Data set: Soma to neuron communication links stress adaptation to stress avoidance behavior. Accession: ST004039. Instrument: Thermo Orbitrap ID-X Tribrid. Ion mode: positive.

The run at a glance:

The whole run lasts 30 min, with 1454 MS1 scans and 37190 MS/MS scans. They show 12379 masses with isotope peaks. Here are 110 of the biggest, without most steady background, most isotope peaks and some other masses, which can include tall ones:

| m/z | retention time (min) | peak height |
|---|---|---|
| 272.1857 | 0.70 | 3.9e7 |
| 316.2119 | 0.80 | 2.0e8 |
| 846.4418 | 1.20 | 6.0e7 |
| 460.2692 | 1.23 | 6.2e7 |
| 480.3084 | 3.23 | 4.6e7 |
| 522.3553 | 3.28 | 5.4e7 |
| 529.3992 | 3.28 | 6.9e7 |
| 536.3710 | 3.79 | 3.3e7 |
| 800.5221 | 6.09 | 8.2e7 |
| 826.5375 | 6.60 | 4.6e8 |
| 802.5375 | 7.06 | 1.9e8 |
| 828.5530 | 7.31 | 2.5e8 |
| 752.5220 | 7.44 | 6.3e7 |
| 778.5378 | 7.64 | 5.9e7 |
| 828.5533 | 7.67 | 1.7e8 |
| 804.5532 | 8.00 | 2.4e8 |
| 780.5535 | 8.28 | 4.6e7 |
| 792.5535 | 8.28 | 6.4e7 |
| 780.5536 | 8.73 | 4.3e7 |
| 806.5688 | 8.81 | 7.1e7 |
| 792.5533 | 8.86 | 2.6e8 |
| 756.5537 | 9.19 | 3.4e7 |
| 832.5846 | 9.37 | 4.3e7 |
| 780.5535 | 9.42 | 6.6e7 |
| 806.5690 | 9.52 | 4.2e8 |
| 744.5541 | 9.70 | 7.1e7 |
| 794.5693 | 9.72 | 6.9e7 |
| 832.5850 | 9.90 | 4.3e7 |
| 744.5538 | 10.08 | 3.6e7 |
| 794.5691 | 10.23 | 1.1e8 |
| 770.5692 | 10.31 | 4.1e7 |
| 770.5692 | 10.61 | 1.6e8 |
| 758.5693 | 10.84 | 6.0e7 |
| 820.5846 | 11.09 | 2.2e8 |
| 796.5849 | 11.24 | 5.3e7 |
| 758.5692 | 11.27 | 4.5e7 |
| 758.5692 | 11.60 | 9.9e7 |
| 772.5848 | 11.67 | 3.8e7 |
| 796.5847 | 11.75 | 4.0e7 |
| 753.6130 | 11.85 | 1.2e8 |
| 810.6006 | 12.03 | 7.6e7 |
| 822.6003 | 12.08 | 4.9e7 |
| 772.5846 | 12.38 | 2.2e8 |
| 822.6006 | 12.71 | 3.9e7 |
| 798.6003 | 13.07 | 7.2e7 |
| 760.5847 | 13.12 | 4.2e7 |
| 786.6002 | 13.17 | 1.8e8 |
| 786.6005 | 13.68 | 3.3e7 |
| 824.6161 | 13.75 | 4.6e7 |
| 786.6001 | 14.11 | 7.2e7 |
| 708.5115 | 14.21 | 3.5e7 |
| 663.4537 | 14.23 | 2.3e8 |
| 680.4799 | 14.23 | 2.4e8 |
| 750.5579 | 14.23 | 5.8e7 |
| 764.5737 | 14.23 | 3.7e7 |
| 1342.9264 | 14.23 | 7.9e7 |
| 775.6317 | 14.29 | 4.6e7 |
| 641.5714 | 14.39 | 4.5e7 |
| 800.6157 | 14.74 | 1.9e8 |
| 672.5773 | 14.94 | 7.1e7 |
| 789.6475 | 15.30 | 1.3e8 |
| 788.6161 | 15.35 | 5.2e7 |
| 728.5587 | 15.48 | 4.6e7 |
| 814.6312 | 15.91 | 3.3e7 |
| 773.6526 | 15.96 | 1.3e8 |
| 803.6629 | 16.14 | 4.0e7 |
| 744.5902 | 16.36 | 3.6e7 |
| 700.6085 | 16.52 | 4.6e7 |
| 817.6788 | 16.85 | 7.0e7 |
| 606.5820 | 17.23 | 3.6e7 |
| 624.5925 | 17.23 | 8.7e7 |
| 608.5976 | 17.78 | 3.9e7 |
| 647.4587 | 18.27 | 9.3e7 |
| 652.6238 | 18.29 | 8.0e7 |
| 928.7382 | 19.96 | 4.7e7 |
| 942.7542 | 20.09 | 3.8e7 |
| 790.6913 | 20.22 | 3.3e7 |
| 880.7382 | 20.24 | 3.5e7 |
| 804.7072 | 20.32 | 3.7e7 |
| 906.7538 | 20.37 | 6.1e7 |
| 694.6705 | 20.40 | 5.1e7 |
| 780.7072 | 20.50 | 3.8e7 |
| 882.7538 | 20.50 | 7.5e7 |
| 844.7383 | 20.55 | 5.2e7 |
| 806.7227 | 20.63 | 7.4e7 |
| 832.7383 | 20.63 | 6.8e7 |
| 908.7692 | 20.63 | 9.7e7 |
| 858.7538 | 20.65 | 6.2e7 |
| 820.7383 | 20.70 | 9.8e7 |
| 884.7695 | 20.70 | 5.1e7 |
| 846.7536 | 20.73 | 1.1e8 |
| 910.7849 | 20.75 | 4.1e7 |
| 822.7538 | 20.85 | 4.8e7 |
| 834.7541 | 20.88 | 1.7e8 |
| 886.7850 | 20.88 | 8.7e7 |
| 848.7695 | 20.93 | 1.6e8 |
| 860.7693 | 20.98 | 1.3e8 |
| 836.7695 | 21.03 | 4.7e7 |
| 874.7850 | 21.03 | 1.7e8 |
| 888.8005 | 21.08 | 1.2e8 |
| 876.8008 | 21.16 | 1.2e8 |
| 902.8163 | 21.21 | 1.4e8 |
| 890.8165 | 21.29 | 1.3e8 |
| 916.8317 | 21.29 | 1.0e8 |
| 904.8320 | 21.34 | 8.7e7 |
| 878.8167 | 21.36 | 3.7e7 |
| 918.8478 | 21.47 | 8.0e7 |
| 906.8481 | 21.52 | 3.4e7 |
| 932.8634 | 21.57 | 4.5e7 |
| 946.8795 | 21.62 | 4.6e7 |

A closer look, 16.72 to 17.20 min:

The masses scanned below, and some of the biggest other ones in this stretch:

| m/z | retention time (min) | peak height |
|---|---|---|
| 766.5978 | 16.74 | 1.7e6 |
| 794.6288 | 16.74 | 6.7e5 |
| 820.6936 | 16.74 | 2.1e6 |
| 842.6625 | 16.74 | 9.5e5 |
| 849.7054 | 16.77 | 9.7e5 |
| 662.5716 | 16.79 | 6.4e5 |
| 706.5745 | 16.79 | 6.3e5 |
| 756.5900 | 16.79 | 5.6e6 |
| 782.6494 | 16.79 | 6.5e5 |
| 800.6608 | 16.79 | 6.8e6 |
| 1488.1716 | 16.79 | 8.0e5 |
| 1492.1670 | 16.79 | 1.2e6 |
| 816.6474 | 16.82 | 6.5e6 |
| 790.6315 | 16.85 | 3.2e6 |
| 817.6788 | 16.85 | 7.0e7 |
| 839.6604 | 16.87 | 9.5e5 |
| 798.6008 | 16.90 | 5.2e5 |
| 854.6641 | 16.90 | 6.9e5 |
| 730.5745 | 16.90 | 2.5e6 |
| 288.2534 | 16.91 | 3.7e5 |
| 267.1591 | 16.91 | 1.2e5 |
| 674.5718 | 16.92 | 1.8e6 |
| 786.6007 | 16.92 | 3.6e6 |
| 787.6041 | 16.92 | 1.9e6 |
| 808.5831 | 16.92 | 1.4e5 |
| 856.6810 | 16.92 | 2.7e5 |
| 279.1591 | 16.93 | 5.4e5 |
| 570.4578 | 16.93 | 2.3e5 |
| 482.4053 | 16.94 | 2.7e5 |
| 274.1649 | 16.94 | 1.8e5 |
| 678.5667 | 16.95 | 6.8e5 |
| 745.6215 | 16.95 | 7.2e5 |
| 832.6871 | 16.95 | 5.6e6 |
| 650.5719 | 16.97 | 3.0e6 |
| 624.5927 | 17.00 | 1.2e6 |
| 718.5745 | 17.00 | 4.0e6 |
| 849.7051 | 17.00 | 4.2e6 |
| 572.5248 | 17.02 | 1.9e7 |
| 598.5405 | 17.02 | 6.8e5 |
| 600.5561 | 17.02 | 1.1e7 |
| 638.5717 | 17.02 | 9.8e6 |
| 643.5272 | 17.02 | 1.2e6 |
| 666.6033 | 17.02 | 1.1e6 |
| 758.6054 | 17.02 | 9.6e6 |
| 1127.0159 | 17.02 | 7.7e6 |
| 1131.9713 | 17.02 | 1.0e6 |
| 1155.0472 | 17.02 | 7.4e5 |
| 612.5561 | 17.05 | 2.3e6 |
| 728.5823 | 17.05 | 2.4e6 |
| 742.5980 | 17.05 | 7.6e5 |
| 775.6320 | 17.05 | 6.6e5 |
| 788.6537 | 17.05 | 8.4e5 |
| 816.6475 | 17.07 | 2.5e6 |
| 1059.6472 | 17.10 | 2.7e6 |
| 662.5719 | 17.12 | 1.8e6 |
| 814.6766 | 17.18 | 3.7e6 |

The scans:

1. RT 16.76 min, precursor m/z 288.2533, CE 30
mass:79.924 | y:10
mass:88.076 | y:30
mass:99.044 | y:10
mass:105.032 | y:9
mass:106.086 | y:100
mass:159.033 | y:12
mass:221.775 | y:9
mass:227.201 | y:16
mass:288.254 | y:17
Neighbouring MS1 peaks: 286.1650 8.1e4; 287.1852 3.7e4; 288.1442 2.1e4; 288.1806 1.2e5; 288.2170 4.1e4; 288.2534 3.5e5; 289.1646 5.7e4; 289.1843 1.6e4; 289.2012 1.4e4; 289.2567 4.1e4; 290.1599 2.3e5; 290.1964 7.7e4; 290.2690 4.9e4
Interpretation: Lauryl diethanolamide, CCCCCCCCCCCC(=O)N(CCO)CCO or a close isomer (C16H33NO3, [M+H]+). (p = 0.96).
Peak assignments:
m/z 288.254 C16H34NO3+ precursor
m/z 106.086 C4H12NO2+
m/z 99.044 C5H7O2+
m/z 88.076 C4H10NO+
Chance of each structure for C16H33NO3 [M+H]+:
15% Lauryl diethanolamide, CCCCCCCCCCCC(=O)N(CCO)CCO
85% not listed

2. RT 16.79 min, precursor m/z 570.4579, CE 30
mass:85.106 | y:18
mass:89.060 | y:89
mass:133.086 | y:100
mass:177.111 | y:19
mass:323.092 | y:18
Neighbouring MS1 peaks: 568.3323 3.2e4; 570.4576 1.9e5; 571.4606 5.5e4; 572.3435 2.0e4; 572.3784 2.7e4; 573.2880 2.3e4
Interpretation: C29H64NO9+; most likely C29H60O9 as [M+NH4]+. No structure assigned. This scan alone may not settle the call. (p = 0.81).
Peak assignments:
m/z 177.111 C8H17O4+
m/z 133.086 C6H13O3+
m/z 89.060 C4H9O2+

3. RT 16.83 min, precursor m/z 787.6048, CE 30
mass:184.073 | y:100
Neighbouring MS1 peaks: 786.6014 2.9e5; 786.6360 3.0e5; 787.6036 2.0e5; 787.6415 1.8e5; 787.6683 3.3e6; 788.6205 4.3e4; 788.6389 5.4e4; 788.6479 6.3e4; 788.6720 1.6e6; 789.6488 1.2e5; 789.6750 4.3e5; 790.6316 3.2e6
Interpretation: Ion formula C44H85NO8P+; adduct and structure open. The selected precursor is its M+1 isotope peak. (p = 0.98) The spectrum may be mixed.

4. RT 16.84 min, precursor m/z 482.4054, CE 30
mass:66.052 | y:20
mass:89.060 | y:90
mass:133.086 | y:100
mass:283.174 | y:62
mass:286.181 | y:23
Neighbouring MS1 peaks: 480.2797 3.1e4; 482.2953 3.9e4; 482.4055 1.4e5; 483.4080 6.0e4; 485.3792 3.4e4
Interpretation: C25H56NO7+; most likely C25H52O7 as [M+NH4]+. No structure assigned. This scan alone may not settle the call. (p = 0.92).
Peak assignments:
m/z 283.174 C12H27O7+

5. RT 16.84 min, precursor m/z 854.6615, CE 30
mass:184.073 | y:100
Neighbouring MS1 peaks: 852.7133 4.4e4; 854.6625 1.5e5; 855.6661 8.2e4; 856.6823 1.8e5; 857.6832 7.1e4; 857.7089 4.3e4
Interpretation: Ion formula probably C49H93NO8P+. (p = 0.52).
Peak assignments:
m/z 184.073 C5H15NO4P+

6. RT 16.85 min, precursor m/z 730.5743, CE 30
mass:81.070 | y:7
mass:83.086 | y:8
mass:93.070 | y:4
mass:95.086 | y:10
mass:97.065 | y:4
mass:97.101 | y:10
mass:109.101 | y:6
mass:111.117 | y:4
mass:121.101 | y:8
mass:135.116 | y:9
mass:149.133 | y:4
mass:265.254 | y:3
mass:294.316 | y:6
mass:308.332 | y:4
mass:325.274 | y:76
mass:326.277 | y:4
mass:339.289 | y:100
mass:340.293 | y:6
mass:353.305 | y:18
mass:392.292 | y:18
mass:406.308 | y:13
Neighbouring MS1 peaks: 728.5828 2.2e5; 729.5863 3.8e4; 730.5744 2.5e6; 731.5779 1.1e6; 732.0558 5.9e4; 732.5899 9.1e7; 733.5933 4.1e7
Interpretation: Ion formula C41H81NO7P+; adduct and structure open. (p = 1.00).
Peak assignments:
m/z 406.308 C21H45NO4P+
m/z 392.292 C20H43NO4P+
m/z 353.305 C22H41O3+
m/z 339.289 C21H39O3+
m/z 325.274 C20H37O3+
m/z 308.332 C21H42N+
m/z 294.316 C20H40N+
m/z 149.133 C11H17+
m/z 135.116 C10H15+
m/z 121.101 C9H13+
m/z 111.117 C8H15+
m/z 109.101 C8H13+
m/z 97.101 C7H13+
m/z 95.086 C7H11+
m/z 83.086 C6H11+
m/z 81.070 C6H9+

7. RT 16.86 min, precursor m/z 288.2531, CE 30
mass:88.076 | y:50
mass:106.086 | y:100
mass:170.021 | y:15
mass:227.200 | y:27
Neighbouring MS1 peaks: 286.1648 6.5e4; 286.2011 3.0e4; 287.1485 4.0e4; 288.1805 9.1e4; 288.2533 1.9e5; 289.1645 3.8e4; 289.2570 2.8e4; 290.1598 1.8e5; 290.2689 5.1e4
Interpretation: Lauryl diethanolamide, CCCCCCCCCCCC(=O)N(CCO)CCO or a close isomer (C16H33NO3, [M+H]+). (p = 0.99).
Peak assignments:
m/z 227.200 C14H27O2+
m/z 106.086 C4H12NO2+
m/z 88.076 C4H10NO+
Chance of each structure for C16H33NO3 [M+H]+:
16% Lauryl diethanolamide, CCCCCCCCCCCC(=O)N(CCO)CCO
84% not listed

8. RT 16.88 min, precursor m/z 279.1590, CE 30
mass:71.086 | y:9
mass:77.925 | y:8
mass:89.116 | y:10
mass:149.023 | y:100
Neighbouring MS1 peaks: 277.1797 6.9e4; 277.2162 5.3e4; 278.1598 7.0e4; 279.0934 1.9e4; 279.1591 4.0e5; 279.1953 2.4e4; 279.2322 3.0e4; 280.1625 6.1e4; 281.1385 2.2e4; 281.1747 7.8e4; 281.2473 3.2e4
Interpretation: Ion formula C16H23O4+; adduct and structure open. (p = 1.00).
Peak assignments:
m/z 149.023 C8H5O3+
m/z 71.086 C5H11+
Chance of each structure for C16H22O4 [M+H]+:
26% MEHP, CCCCC(CC)COC(=O)c1ccccc1C(=O)O
6% Octyl hydrogen phthalate, CCCCCCCCOC(=O)c1ccccc1C(=O)O
4% Dibutyl phthalate, CCCCOC(=O)c1ccccc1C(=O)OCCCC
4% Diisobutyl phthalate, CC(C)COC(=O)c1ccccc1C(=O)OCC(C)C
60% not listed

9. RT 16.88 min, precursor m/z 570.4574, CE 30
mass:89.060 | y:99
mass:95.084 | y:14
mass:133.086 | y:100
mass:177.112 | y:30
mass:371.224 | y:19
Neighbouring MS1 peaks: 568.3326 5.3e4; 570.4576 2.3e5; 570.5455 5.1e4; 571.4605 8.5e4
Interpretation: C29H64NO9+; most likely C29H60O9 as [M+NH4]+. No structure assigned. (p = 0.95).
Peak assignments:
m/z 177.112 C8H17O4+
m/z 133.086 C6H13O3+
m/z 89.060 C4H9O2+
Chance of each structure for C29H60O9 [M+NH4]+:
26% CCCCCCCCCCCC(C)OCCOCCOCCOCCOCCOCCOCCOCCO
14% CCCCCCCCCCCCCOCCOCCOCCOCCOCCOCCOCCOCCO
4% CCCCCCCCCCC(CC)OCCOCCOCCOCCOCCOCCOCCOCCO (in silico)
3% CCCCCCC(CCCCCC)OCCOCCOCCOCCOCCOCCOCCOCCO (in silico)
53% not listed

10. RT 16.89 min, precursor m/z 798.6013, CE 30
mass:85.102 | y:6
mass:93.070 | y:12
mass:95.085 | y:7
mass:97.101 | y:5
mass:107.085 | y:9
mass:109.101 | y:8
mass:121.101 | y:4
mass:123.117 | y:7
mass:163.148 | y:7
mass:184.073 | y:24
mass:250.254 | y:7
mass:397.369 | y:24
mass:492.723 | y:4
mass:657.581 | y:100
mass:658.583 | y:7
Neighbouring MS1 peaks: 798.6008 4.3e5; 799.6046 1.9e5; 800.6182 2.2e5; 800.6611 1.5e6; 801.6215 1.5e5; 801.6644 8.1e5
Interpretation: Ion formula C45H85NO8P+; adduct and structure open. (p = 1.00).
Peak assignments:
m/z 657.581 C43H77O4+
m/z 397.369 C28H47N+•
m/z 184.073 C5H15NO4P+
m/z 163.148 C12H19+
m/z 123.117 C9H15+
m/z 109.101 C8H13+
m/z 107.085 C8H11+
m/z 97.101 C7H13+
m/z 95.085 C7H11+
m/z 93.070 C7H9+
m/z 85.102 C6H13+

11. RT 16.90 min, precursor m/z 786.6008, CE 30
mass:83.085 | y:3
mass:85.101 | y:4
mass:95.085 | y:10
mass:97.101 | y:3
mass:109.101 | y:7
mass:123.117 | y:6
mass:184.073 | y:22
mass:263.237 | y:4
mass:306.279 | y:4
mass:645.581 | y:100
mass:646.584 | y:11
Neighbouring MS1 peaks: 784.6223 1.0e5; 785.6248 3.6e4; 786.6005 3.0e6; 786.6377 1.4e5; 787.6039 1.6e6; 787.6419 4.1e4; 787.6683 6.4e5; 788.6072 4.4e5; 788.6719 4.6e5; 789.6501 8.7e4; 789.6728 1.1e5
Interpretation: Ion formula C44H85NO8P+; adduct and structure open. (p = 1.00).
Peak assignments:
m/z 645.581 C42H77O4+
m/z 263.237 C18H31O+
m/z 184.073 C5H15NO4P+
m/z 123.117 C9H15+
m/z 109.101 C8H13+
m/z 95.085 C7H11+

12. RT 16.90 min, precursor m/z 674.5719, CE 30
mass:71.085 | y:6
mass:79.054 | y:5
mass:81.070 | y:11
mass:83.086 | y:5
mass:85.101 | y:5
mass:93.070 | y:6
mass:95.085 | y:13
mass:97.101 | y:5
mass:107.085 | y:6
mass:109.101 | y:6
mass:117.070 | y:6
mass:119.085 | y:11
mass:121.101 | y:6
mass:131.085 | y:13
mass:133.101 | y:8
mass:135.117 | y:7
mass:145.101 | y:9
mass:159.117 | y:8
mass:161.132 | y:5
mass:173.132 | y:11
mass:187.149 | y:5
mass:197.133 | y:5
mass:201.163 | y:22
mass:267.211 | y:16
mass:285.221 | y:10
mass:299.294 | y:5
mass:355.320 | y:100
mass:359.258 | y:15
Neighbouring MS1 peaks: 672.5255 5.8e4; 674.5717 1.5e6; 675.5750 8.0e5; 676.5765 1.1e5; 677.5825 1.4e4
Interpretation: C42H76NO5+; most likely C42H72O5 as [M+NH4]+. No structure assigned. (p = 0.97).
Peak assignments:
m/z 359.258 C23H35O3+
m/z 355.320 C22H43O3+
m/z 299.294 C19H39O2+
m/z 285.221 C20H29O+
m/z 267.211 C20H27+
m/z 201.163 C15H21+
m/z 197.133 C15H17+
m/z 187.149 C14H19+
m/z 173.132 C13H17+
m/z 161.132 C12H17+
m/z 159.117 C12H15+
m/z 145.101 C11H13+
m/z 135.117 C10H15+
m/z 133.101 C10H13+
m/z 131.085 C10H11+
m/z 121.101 C9H13+
m/z 119.085 C9H11+
m/z 117.070 C9H9+
m/z 109.101 C8H13+
m/z 107.085 C8H11+
m/z 97.101 C7H13+
m/z 95.085 C7H11+
m/z 93.070 C7H9+
m/z 85.101 C6H13+
m/z 83.086 C6H11+
m/z 81.070 C6H9+
m/z 79.054 C6H7+
m/z 71.085 C5H11+

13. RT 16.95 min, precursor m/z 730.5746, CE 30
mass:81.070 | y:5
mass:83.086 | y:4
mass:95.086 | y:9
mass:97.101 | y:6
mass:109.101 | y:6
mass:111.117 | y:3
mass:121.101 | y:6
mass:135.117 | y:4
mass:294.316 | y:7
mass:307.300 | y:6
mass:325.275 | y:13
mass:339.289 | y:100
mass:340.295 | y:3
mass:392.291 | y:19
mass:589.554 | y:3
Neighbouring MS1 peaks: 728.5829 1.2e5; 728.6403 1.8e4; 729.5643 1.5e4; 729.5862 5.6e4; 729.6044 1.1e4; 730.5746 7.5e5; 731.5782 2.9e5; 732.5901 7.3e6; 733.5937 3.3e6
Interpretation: Ion formula C41H81NO7P+; adduct and structure open. (p = 1.00).
Peak assignments:
m/z 392.291 C20H43NO4P+
m/z 339.289 C21H39O3+
m/z 307.300 C21H39O+
m/z 135.117 C10H15+
m/z 121.101 C9H13+
m/z 109.101 C8H13+
m/z 97.101 C7H13+
m/z 95.086 C7H11+
m/z 81.070 C6H9+

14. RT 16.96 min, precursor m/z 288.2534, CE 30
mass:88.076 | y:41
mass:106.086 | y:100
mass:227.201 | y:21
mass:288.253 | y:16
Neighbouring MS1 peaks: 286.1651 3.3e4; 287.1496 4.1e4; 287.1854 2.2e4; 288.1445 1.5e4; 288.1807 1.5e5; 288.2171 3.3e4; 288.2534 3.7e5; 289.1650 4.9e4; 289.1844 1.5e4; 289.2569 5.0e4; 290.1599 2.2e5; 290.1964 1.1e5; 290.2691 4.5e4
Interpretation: Lauryl diethanolamide, CCCCCCCCCCCC(=O)N(CCO)CCO or a close isomer (C16H33NO3, [M+H]+). (p = 0.99). Class: Fatty Acyls.
Peak assignments:
m/z 288.253 C16H34NO3+ precursor
m/z 227.201 C14H27O2+
m/z 106.086 C4H12NO2+
m/z 88.076 C4H10NO+
Chance of each structure for C16H33NO3 [M+H]+:
16% Lauryl diethanolamide, CCCCCCCCCCCC(=O)N(CCO)CCO
84% not listed

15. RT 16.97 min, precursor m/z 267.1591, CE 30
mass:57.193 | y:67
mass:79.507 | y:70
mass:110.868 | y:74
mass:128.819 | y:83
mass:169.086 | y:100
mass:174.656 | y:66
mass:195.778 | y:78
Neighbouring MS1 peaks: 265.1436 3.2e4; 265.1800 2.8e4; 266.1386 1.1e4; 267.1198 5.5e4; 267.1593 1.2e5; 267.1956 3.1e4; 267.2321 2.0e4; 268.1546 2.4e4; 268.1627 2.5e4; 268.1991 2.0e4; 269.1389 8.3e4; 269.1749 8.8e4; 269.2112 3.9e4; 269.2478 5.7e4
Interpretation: Ion formula probably C15H23O4+. Much of the strong signal is not assigned to this ion.

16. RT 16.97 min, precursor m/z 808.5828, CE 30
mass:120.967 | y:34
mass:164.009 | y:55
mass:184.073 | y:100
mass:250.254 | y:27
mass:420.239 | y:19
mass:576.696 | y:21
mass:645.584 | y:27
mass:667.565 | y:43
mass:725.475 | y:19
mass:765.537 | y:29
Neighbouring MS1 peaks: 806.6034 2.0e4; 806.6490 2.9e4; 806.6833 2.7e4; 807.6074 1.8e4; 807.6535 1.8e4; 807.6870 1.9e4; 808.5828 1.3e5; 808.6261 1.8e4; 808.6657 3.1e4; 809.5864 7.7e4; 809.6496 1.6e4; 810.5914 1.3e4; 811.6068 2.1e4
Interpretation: Ion formula probably C44H84NNaO8P+. (p = 0.77).
Peak assignments:
m/z 765.537 C42H79NaO8P+
m/z 420.239 C22H38NaO4P+•
m/z 164.009 C2H8NNaO4P+

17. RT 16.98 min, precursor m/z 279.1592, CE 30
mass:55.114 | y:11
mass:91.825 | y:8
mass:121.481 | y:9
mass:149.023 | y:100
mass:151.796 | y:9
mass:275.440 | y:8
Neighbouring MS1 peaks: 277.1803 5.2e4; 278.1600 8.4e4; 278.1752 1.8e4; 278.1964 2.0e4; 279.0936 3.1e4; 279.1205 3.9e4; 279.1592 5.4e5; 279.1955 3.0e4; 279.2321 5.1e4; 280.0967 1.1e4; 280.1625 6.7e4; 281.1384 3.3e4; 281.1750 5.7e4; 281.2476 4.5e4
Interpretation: Ion formula C16H23O4+; adduct and structure open. This scan alone may not settle the call. (p = 0.98).
Peak assignments:
m/z 149.023 C8H5O3+
Chance of each structure for C16H22O4 [M+H]+:
23% Dibutyl phthalate, CCCCOC(=O)c1ccccc1C(=O)OCCCC
8% Diisobutyl phthalate, CC(C)COC(=O)c1ccccc1C(=O)OCC(C)C
7% Octyl hydrogen phthalate, CCCCCCCCOC(=O)c1ccccc1C(=O)O
62% not listed

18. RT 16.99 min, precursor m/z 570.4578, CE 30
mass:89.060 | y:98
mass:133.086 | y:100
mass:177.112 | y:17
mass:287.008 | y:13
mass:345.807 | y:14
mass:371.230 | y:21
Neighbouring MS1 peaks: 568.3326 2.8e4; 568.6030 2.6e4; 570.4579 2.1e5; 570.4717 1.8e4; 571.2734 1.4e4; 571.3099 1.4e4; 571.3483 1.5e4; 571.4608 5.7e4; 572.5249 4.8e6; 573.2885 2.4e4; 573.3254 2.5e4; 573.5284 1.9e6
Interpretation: C29H64NO9+; most likely C29H60O9 as [M+NH4]+. No structure assigned. (p = 0.94).
Peak assignments:
m/z 177.112 C8H17O4+
m/z 133.086 C6H13O3+
m/z 89.060 C4H9O2+
Chance of each structure for C29H60O9 [M+NH4]+:
26% CCCCCCCCCCCC(C)OCCOCCOCCOCCOCCOCCOCCOCCO
14% CCCCCCCCCCCCCOCCOCCOCCOCCOCCOCCOCCOCCO
4% CCCCCCCCCCC(CC)OCCOCCOCCOCCOCCOCCOCCOCCO (in silico)
3% CCCCCCC(CCCCCC)OCCOCCOCCOCCOCCOCCOCCOCCO (in silico)
53% not listed

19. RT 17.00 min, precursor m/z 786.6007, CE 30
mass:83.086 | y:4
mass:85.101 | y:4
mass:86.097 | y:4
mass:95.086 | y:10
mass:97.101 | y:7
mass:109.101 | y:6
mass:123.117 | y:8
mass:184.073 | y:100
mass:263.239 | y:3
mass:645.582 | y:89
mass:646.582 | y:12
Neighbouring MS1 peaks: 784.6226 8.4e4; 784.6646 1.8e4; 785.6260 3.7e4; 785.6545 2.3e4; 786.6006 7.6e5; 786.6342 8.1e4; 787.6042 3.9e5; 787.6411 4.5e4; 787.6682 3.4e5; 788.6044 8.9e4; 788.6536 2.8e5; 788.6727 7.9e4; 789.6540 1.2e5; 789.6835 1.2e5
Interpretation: Ion formula C44H85NO8P+; adduct and structure open. (p = 1.00).
Peak assignments:
m/z 645.582 C42H77O4+
m/z 184.073 C5H15NO4P+
m/z 123.117 C9H15+
m/z 109.101 C8H13+
m/z 97.101 C7H13+
m/z 95.086 C7H11+
m/z 86.097 C5H12N+

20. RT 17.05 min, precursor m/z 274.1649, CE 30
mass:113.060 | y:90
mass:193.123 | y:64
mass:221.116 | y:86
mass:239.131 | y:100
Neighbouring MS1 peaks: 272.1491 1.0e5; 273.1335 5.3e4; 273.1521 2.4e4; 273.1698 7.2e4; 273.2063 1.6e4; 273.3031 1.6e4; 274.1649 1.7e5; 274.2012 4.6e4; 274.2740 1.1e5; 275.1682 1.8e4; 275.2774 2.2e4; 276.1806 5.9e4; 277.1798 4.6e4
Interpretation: Ion formula C13H24NO5+; adduct and structure open. (p = 0.90) The spectrum may be mixed.
Peak assignments:
m/z 221.116 C13H17O3+
m/z 193.123 C12H17O2+
m/z 113.060 C6H9O2+

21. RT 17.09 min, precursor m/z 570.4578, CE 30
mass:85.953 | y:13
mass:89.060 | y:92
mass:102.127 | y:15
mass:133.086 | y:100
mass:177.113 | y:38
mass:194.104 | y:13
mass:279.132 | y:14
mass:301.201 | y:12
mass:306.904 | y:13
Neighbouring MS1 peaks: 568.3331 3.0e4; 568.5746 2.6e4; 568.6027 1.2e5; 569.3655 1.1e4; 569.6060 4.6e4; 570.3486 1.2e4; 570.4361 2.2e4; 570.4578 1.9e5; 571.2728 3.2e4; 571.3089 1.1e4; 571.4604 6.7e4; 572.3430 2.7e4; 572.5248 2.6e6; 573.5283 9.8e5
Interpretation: C29H64NO9+; most likely C29H60O9 as [M+NH4]+. No structure assigned. (p = 0.91).
Peak assignments:
m/z 301.201 C16H29O5+
m/z 177.113 C8H17O4+
m/z 133.086 C6H13O3+
m/z 89.060 C4H9O2+
Chance of each structure for C29H60O9 [M+NH4]+:
26% CCCCCCCCCCCC(C)OCCOCCOCCOCCOCCOCCOCCOCCO
14% CCCCCCCCCCCCCOCCOCCOCCOCCOCCOCCOCCOCCO
4% CCCCCCCCCCC(CC)OCCOCCOCCOCCOCCOCCOCCOCCO (in silico)
3% CCCCCCC(CCCCCC)OCCOCCOCCOCCOCCOCCOCCOCCO (in silico)
53% not listed

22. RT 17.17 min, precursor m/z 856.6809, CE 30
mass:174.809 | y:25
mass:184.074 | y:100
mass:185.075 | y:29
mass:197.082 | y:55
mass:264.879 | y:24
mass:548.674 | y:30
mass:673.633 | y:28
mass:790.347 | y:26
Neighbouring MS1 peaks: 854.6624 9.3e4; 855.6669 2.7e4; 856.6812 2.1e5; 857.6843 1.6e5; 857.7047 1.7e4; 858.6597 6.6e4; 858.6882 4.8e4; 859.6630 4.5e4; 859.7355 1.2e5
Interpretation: The ion is best explained as C49H95NO8P+.
Peak assignments:
m/z 184.074 C5H15NO4P+

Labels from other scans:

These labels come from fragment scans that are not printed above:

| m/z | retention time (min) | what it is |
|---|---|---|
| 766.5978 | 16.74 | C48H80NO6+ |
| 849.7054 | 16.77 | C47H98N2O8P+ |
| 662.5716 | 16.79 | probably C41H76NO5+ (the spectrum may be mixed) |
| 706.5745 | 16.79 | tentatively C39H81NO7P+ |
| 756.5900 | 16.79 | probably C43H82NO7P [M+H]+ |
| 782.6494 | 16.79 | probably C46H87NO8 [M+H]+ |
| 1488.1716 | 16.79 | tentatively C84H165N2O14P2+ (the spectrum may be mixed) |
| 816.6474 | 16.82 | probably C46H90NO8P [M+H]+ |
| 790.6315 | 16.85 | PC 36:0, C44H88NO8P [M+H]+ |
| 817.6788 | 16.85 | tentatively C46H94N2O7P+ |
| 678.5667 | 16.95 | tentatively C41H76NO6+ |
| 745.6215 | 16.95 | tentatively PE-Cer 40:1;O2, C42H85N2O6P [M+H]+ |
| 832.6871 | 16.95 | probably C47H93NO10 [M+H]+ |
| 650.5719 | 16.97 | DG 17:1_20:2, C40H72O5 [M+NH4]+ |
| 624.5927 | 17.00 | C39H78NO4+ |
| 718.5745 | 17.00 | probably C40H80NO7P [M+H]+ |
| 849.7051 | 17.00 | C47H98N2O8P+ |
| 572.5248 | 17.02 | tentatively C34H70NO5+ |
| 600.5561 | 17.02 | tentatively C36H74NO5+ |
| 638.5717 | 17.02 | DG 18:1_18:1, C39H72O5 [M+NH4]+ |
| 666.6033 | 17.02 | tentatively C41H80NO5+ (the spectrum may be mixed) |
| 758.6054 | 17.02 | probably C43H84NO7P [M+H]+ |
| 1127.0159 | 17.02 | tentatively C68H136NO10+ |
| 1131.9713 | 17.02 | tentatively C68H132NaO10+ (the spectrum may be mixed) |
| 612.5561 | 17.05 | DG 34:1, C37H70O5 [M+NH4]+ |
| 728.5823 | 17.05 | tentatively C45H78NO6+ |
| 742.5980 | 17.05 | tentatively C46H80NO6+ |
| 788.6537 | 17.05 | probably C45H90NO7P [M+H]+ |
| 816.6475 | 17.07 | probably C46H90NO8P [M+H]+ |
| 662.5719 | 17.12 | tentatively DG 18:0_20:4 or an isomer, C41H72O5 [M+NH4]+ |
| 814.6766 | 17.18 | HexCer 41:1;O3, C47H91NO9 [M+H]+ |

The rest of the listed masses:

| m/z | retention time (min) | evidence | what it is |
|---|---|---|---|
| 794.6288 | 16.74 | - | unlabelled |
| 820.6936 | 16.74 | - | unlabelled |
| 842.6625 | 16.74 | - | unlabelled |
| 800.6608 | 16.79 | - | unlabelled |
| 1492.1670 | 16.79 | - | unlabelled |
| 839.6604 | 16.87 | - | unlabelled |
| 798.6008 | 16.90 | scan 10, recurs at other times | C45H85NO8P+ (perhaps background, or a peak's tail) |
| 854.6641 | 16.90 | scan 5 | tentatively C49H93NO8P+ |
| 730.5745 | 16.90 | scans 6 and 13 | C41H81NO7P+ |
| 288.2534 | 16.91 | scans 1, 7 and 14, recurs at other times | Lauryl diethanolamide or an isomer, C16H33NO3 [M+H]+, usually a lab contaminant (perhaps background, or a peak's tail) |
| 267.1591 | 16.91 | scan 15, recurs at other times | tentatively C15H23O4+ (the spectrum may be mixed) (perhaps background, or a peak's tail) |
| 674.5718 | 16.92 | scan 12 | probably C42H72O5 [M+NH4]+ |
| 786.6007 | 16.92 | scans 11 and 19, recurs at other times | C44H85NO8P+ (perhaps background, or a peak's tail) |
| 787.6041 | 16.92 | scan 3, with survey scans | probably an isotope peak of 786.6007 |
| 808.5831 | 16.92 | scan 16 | tentatively C44H84NNaO8P+ |
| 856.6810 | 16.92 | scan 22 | C49H95NO8P+ |
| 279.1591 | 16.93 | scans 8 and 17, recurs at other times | C16H23O4+ (perhaps background, or a peak's tail) |
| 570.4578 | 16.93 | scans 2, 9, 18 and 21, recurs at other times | probably C29H60O9 [M+NH4]+ (perhaps background, or a peak's tail) |
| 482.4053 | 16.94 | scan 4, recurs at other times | probably C25H52O7 [M+NH4]+ (perhaps background, or a peak's tail) |
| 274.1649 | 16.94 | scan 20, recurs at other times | C13H24NO5+ (the spectrum may be mixed) (perhaps background, or a peak's tail) |
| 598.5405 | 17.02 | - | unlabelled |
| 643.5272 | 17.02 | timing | probably [M+Na]+ of the molecule that gives 638.5717 (DG 18:1_18:1) |
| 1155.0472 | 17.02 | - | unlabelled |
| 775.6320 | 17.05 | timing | probably [M+NH4]+ of the molecule that gives 758.6054 (C43H84NO7P) |
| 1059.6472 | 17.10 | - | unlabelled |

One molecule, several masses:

- At 17.02 min, 2 masses probably come from one molecule, DG 18:1_18:1 (C39H72O5): 638.5717 [M+NH4]+ and 643.5272 [M+Na]+.
- At 17.02 min, 2 masses probably come from one molecule, C43H84NO7P: 758.6054 [M+H]+ and 775.6320 [M+NH4]+.